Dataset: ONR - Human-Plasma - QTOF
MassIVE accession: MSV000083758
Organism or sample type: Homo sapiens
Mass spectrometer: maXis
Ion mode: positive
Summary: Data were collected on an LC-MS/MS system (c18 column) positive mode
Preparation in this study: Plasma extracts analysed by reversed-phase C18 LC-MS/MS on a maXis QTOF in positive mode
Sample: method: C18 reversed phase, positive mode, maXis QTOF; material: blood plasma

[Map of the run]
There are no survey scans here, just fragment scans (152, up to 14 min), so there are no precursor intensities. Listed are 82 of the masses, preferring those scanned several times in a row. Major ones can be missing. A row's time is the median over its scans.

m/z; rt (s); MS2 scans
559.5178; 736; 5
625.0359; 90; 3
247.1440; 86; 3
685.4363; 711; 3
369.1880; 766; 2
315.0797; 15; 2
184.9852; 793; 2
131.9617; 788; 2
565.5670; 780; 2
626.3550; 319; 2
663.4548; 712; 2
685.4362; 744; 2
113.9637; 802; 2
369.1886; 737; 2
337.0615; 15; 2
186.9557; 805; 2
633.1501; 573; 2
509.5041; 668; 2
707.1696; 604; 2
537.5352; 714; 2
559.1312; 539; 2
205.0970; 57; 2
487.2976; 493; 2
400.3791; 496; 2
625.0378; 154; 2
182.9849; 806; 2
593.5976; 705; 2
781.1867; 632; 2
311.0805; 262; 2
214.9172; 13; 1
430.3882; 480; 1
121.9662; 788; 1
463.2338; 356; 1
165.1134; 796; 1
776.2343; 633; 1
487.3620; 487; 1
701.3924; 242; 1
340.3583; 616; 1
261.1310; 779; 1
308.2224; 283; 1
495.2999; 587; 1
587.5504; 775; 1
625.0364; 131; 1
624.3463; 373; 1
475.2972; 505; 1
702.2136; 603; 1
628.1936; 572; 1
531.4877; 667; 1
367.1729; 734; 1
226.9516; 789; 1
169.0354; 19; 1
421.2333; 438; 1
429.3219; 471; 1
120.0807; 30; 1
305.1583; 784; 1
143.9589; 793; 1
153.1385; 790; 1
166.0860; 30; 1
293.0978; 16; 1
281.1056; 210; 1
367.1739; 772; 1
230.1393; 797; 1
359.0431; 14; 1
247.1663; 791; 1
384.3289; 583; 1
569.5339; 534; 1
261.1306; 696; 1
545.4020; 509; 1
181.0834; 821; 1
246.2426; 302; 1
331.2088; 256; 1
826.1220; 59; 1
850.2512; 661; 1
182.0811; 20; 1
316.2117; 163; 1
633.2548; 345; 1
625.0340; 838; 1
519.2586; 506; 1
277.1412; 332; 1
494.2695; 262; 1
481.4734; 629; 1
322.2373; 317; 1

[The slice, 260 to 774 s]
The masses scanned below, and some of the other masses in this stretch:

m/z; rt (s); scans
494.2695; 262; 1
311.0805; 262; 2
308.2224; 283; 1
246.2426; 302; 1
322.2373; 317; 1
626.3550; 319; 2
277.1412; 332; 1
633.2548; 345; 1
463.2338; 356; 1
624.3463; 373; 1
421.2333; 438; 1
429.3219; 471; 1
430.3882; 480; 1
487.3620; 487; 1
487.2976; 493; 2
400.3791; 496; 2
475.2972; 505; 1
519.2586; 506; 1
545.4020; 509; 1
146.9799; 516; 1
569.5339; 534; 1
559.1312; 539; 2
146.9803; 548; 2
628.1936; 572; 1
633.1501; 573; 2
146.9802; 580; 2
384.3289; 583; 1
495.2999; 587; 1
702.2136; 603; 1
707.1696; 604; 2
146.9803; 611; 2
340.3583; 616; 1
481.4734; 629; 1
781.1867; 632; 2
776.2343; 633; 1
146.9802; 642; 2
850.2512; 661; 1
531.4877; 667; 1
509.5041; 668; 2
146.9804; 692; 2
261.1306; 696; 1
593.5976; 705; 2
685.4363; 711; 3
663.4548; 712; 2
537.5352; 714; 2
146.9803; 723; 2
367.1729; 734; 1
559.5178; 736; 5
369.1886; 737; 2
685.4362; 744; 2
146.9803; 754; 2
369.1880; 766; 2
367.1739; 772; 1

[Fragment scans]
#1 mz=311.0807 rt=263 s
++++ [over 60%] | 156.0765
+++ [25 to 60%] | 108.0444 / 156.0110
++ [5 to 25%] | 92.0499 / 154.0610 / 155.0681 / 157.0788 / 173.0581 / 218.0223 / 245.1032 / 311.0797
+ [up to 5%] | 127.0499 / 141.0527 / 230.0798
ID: Likely Sulfadimethoxine, COc1cc(NS(=O)(=O)c2ccc(N)cc2)nc(OC)n1 (C12H14N4O4S, [M+H]+).
Assigned peaks:
- 92.0499 = C6H6N+ (*c1ccc(N)cc1)
- 108.0444 = C6H6NO+
- 127.0499 = C5H7N2O2+
- 154.0610 = C6H8N3O2+ (*Nc1cc(OC)nc(OC)n1)
- 156.0110 = C6H6NO2S+ (*S(=O)(=O)c1ccc(N)cc1)
- 156.0765 = C6H10N3O2+ (*Nc1cc(OC)nc(OC)n1)
- 218.0223 = C6H8N3O4S+ (*S(=O)(=O)Nc1cc(OC)nc(OC)n1)
- 245.1032 = C12H13N4O2+
- 311.0797 = precursor
Structure candidates for C12H14N4O4S [M+H]+, most likely first:
- Sulfadimethoxine, COc1cc(NS(=O)(=O)c2ccc(N)cc2)nc(OC)n1 (0.79)
- sulphamoprine, COc1cc(OC)nc(NS(=O)(=O)c2ccc(N)cc2)n1 (0.09)
- Sulfadoxine, COc1ncnc(NS(=O)(=O)c2ccc(N)cc2)c1OC (0.05)
- not listed (0.07)

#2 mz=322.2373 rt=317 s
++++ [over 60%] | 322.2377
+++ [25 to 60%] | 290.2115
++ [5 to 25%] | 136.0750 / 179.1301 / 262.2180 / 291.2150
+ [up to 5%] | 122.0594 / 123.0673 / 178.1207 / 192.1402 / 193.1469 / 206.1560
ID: Tentatively methyl 12-(5-hydroxy-6-methyl-2-pyridinyl)dodecanoate, COC(=O)CCCCCCCCCCCc1ccc(O)c(C)n1 or a related isomer (C19H31NO3, [M+H]+).
Assigned peaks:
- 122.0594 = C7H8NO+
- 136.0750 = C8H10NO+
- 179.1301 = C11H17NO+•
- 262.2180 = C17H28NO+
- 290.2115 = C18H28NO2+
- 322.2377 = precursor
Structure candidates for C19H31NO3 [M+H]+, most likely first:
- methyl 12-(5-hydroxy-6-methyl-2-pyridinyl)dodecanoate, COC(=O)CCCCCCCCCCCc1ccc(O)c(C)n1 (0.27)
- not listed (0.73)

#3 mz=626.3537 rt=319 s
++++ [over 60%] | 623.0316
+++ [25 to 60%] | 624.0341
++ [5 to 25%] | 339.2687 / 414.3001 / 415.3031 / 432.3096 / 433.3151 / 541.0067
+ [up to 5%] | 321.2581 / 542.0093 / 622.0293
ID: Ion C32H52NO11+, likely [M+H]+ of C32H51NO11; structure open. Much of the strong signal is not assigned to this ion.

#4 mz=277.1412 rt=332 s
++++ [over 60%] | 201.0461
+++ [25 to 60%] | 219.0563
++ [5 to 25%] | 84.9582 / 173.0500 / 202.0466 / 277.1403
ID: Ion formula C14H22NaO4+; adduct and structure open. This ion alone may not settle the call. Much of the strong signal is not assigned to this ion.

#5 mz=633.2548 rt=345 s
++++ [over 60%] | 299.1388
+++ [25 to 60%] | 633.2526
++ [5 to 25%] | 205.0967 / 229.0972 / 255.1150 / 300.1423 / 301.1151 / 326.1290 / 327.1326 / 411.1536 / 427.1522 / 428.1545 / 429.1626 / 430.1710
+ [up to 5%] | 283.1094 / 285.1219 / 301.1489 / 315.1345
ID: Ion formula probably C33H37N4O9+.
Assigned peaks:
- 205.0967 = C11H13N2O2+
- 229.0972 = C13H13N2O2+
- 285.1219 = C16H17N2O3+
- 299.1388 = C17H19N2O3+
- 301.1151 = C11H17N4O6+
- 315.1345 = C17H19N2O4+
- 326.1290 = C21H16N3O+
- 327.1326 = C18H19N2O4+
- 411.1536 = C22H23N2O6+
- 429.1626 = C17H25N4O9+
- 633.2526 = precursor

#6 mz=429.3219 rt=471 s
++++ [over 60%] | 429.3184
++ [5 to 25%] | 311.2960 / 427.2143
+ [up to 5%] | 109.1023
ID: Ion formula C24H45O6+; adduct and structure open. A better scan would help confirm this.
Assigned peaks:
- 311.2960 = C20H39O2+
- 429.3184 = precursor

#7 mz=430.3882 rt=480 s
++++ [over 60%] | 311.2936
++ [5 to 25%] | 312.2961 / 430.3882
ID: Ion formula C25H52NO4+; adduct and structure open. A better scan would help confirm this.
Assigned peaks:
- 311.2936 = C20H39O2+
- 430.3882 = precursor

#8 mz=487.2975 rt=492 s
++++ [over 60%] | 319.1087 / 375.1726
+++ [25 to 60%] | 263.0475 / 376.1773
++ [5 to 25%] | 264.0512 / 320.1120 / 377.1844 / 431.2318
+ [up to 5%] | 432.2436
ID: [M+H]+ of C29H43O4P; best candidate, uncertain: CC(C)(C)c1cc2c(c(C(C)(C)C)c1)OP(=O)(O)Oc1c(cc(C(C)(C)C)cc1C(C)(C)C)C2. Likely class: Organic phosphoric acids and derivatives.
Assigned peaks:
- 319.1087 = C17H20O4P+
- 375.1726 = C21H28O4P+
- 431.2318 = C25H36O4P+
Structure candidates for C29H43O4P [M+H]+, most likely first:
- CC(C)(C)c1cc2c(c(C(C)(C)C)c1)OP(=O)(O)Oc1c(cc(C(C)(C)C)cc1C(C)(C)C)C2 (0.52)
- CC(C)(C)c1ccc2c(C(C)(C)C)c1Cc1c(C(C)(C)C)ccc(c1C(C)(C)C)OP(=O)(O)O2 (0.04)
- COP1(=O)Oc2c(cc(C(C)(C)C)cc2C(C)(C)C)-c2cc(C(C)(C)C)cc(C(C)(C)C)c2O1 (0.04)
- CC(C)(C)c1cc2c(c(C(C)(C)C)c1)Cc1c(cc(C(C)(C)C)cc1C(C)(C)C)OP(=O)(O)O2 (0.04)
- not listed (0.36)

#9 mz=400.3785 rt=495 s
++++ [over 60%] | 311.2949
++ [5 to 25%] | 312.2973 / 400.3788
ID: Ion formula probably C24H50NO3+.
Assigned peaks:
- 311.2949 = C20H39O2+
- 400.3788 = precursor
Structure candidates for C24H50NO3 [M]+, most likely first:
- 2-hydroxyethyl-dimethyl-(2-octadecanoyloxyethyl)azanium, CCCCCCCCCCCCCCCCCC(=O)OCC[N+](C)(C)CCO (0.45)
- not listed (0.55)

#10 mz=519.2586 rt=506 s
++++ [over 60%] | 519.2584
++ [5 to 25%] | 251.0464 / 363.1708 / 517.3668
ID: Ion formula probably C32H36N2NaO3+. This ion alone may not settle the call.

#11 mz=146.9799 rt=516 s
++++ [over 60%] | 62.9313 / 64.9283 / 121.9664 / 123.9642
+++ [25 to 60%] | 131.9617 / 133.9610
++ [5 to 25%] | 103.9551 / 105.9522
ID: Likely inorganic or metal-containing ion.

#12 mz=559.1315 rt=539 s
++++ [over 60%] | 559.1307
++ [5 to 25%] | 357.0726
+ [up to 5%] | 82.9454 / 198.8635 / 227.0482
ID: Likely siloxane background ion. A better scan would help confirm this.

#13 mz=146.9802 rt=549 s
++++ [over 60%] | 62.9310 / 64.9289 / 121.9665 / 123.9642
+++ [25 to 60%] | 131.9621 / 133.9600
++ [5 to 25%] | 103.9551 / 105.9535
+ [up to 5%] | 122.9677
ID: Likely inorganic or metal-containing ion.

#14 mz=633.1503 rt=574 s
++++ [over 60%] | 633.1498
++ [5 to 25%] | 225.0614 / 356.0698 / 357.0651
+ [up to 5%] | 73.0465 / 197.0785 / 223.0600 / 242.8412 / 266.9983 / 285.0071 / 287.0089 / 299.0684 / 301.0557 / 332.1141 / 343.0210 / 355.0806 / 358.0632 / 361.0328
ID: Likely siloxane background ion. A better scan would help confirm this.

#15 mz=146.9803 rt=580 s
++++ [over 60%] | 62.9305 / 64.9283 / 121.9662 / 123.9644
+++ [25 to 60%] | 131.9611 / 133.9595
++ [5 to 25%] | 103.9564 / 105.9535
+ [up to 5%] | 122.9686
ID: Likely inorganic or metal-containing ion.

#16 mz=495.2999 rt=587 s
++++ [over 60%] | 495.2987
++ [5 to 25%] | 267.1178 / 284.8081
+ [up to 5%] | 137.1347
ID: Ion formula probably C33H39N2O2+. A better scan would help confirm this.

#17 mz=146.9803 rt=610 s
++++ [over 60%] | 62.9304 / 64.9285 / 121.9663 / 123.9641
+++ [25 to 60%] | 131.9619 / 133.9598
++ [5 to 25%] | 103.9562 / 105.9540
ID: Likely inorganic or metal-containing ion.

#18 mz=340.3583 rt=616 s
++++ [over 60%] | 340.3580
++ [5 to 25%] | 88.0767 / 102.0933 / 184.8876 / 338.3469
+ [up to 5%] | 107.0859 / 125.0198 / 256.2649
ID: Ion formula probably C22H46NO+.

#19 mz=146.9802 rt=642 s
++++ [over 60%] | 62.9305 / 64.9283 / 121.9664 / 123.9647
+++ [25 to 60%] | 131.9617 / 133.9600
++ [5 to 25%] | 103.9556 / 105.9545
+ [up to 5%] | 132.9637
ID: Likely inorganic or metal-containing ion.

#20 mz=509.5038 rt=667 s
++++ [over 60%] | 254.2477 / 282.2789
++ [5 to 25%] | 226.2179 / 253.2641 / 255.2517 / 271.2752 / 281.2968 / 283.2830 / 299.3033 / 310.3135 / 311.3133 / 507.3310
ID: Ion C32H65N2O2+, likely [M+H]+ of C32H64N2O2; structure open. A better scan would help confirm this.
Assigned peaks:
- 253.2641 = C16H33N2+
- 254.2477 = C16H32NO+
- 271.2752 = C16H35N2O+
- 281.2968 = C18H37N2+
- 282.2789 = C18H36NO+

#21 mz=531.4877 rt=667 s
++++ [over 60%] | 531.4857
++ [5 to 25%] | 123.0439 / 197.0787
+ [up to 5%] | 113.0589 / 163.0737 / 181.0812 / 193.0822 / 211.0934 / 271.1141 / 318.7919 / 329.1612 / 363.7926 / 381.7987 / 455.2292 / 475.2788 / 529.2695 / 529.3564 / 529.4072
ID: Appears at about the same time as scan 20, and together they fit one molecule, C32H64N2O2, as [M+H]+ there and [M+Na]+ here. The ion is then C32H64N2NaO2+.

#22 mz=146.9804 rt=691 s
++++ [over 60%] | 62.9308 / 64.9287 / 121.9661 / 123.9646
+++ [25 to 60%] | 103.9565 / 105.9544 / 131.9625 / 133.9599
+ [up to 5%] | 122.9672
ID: Likely inorganic or metal-containing ion.

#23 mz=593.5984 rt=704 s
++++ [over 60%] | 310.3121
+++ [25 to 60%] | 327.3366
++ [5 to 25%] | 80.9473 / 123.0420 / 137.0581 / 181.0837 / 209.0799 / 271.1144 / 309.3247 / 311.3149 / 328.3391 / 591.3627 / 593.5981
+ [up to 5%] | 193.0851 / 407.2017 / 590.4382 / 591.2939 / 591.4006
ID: Tentatively CCCCCCCCCCCCCCCCCC(=O)NCCNC(=O)CCCCCCCCCCCCCCCCC or a related isomer (C38H76N2O2, [M+H]+). A better scan would help confirm this.
Assigned peaks:
- 309.3247 = C20H41N2+
- 310.3121 = C20H40NO+
- 327.3366 = C20H43N2O+
- 593.5981 = precursor

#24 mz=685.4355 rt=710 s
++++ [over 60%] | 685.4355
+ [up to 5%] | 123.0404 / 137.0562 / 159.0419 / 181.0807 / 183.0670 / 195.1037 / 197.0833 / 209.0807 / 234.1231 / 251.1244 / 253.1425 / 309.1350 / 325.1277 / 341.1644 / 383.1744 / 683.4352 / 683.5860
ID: Ion formula C42H63NaO4P+; adduct and structure open. This ion alone may not settle the call.

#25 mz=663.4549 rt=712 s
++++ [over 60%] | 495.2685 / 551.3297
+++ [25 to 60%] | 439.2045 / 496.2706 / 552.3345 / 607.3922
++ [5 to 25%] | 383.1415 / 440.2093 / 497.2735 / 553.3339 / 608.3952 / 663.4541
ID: [M+H]+ of Tris(2,4-di-tert-butylphenyl)phosphate (C42H63O4P); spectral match. CC(C)(C)c1ccc(OP(=O)(Oc2ccc(C(C)(C)C)cc2C(C)(C)C)Oc2ccc(C(C)(C)C)cc2C(C)(C)C)c(C(C)(C)C)c1.
Assigned peaks:
- 383.1415 = C22H24O4P+
- 439.2045 = C26H32O4P+
- 495.2685 = C30H40O4P+
- 551.3297 = C34H48O4P+
- 607.3922 = C38H56O4P+
- 663.4541 = precursor

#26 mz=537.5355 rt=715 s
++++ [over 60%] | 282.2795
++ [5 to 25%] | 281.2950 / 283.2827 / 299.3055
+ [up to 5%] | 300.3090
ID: Tentatively N-[2-(hexadecanoylamino)ethyl]hexadecanamide, CCCCCCCCCCCCCCCC(=O)NCCNC(=O)CCCCCCCCCCCCCCC or a related isomer (C34H68N2O2, [M+H]+). Likely class: Fatty Acyls.
Assigned peaks:
- 281.2950 = C18H37N2+
- 282.2795 = C18H36NO+
- 299.3055 = C18H39N2O+

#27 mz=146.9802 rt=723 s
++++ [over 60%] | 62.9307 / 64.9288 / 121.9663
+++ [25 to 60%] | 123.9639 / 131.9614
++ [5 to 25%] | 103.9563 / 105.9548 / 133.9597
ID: Likely inorganic or metal-containing ion.

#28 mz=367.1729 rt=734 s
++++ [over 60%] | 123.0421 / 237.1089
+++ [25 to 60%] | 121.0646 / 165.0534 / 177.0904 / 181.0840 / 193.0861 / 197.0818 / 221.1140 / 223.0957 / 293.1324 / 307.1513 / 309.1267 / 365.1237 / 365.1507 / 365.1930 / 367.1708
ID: Ion formula probably C17H28NaO7+. The call may need more than this one scan.
Assigned peaks:
- 121.0646 = C8H9O+
- 123.0421 = C5H8NaO2+
- 177.0904 = C11H13O2+
- 181.0840 = C8H14NaO3+
- 193.0861 = C11H13O3+
- 197.0818 = C10H13O4+
- 221.1140 = C11H18NaO3+
- 223.0957 = C12H15O4+
- 237.1089 = C11H18NaO4+
- 307.1513 = C15H24NaO5+
- 367.1708 = precursor

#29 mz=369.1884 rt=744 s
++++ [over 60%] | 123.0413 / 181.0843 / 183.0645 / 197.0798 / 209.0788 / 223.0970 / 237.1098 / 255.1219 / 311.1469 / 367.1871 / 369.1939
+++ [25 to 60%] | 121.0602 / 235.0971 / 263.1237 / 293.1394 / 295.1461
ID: Ion C17H30NaO7+, likely [M+Na]+ of C17H30O7; structure open. A better scan would help confirm this.
Assigned peaks:
- 123.0413 = C5H8NaO2+
- 181.0843 = C8H14NaO3+
- 183.0645 = C9H11O4+
- 197.0798 = C10H13O4+
- 209.0788 = C9H14NaO4+
- 237.1098 = C11H18NaO4+
- 255.1219 = C13H19O5+
- 263.1237 = C13H20NaO4+

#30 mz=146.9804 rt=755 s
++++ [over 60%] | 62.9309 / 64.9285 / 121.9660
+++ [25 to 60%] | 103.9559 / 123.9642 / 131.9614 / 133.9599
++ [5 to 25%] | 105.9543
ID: Likely inorganic or metal-containing ion.

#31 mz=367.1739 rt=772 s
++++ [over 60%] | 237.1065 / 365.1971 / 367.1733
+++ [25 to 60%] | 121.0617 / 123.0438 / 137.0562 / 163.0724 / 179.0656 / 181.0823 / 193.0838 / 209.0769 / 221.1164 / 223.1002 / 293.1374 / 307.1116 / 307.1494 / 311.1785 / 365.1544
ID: Ion formula probably C19H27O7+. Much of the strong signal is not assigned to this ion.

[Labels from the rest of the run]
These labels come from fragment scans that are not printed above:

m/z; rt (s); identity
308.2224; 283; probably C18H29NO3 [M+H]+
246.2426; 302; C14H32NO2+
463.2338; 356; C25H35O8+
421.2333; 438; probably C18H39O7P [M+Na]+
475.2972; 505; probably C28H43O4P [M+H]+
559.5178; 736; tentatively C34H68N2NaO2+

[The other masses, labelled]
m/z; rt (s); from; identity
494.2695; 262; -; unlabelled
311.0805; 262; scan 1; likely Sulfadimethoxine, C12H14N4O4S [M+H]+, often an added standard
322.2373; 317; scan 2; tentatively methyl 12-(5-hydroxy-6-methyl-2-pyridinyl)dodecanoate or an isomer, C19H31NO3 [M+H]+
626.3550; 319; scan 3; probably C32H51NO11 [M+H]+ (the spectrum may be mixed)
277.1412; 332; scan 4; probably C14H22NaO4+ (the spectrum may be mixed)
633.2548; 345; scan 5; tentatively C33H37N4O9+
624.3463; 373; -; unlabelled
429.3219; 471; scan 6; probably C24H45O6+
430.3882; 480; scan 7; probably C25H52NO4+
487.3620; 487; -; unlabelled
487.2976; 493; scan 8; tentatively CC(C)(C)c1cc2c(c(C(C)(C)C)c1)OP(=O)(O)Oc1c(cc(C(C)(C)C)cc1C(C)(C)C)C2, C29H43O4P [M+H]+, usually a lab contaminant
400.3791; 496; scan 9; tentatively C24H50NO3+
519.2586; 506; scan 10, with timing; tentatively C32H36N2NaO3+, though it may just be [M+2Na-H]+ of the molecule that gives 475.2972 (C28H43O4P)
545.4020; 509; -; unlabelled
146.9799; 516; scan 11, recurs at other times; probably an inorganic or metal-containing ion (perhaps background, or a peak's tail)
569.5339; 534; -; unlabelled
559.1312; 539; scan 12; probably a siloxane background ion
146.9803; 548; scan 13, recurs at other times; probably an inorganic or metal-containing ion (perhaps background, or a peak's tail)
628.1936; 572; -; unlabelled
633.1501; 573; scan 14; probably a siloxane background ion
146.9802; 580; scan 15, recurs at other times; probably an inorganic or metal-containing ion (perhaps background, or a peak's tail)
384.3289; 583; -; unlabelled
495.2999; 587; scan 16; tentatively C33H39N2O2+
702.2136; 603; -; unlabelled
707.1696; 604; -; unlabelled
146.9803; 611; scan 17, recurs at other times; probably an inorganic or metal-containing ion (perhaps background, or a peak's tail)
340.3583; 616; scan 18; tentatively C22H46NO+
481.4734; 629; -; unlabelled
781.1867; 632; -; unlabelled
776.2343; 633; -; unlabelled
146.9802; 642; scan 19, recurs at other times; probably an inorganic or metal-containing ion (perhaps background, or a peak's tail)
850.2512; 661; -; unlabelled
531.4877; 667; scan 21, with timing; probably [M+Na]+ of the molecule that gives 509.5041 (C32H64N2O2)
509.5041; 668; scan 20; probably C32H64N2O2 [M+H]+
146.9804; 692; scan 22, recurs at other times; probably an inorganic or metal-containing ion (perhaps background, or a peak's tail)
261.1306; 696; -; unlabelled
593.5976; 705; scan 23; tentatively CCCCCCCCCCCCCCCCCC(=O)NCCNC(=O)CCCCCCCCCCCCCCCCC or an isomer, C38H76N2O2 [M+H]+, usually a lab contaminant
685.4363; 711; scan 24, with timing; probably [M+Na]+ of the molecule that gives 663.4548 (putatively Tris(2,4-di-tert-butylphenyl)phosphate), usually a lab contaminant
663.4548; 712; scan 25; putatively Tris(2,4-di-tert-butylphenyl)phosphate, C42H63O4P [M+H]+, usually a lab contaminant
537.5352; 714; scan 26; tentatively N-[2-(hexadecanoylamino)ethyl]hexadecanamide or an isomer, C34H68N2O2 [M+H]+, usually a lab contaminant
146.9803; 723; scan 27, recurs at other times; probably an inorganic or metal-containing ion (perhaps background, or a peak's tail)
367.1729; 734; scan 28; tentatively C17H28NaO7+
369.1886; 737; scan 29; probably C17H30O7 [M+Na]+
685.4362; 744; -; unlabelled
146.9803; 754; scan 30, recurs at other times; probably an inorganic or metal-containing ion (perhaps background, or a peak's tail)
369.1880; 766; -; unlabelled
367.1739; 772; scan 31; tentatively C19H27O7+ (the spectrum may be mixed)

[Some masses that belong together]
- At 668 s, 2 masses probably come from one molecule, C32H64N2O2: 509.5041 [M+H]+ and 531.4877 [M+Na]+.
- At 712 s, 2 masses probably come from one molecule, putatively Tris(2,4-di-tert-butylphenyl)phosphate (C42H63O4P), usually a lab contaminant: 663.4548 [M+H]+ and 685.4363 [M+Na]+.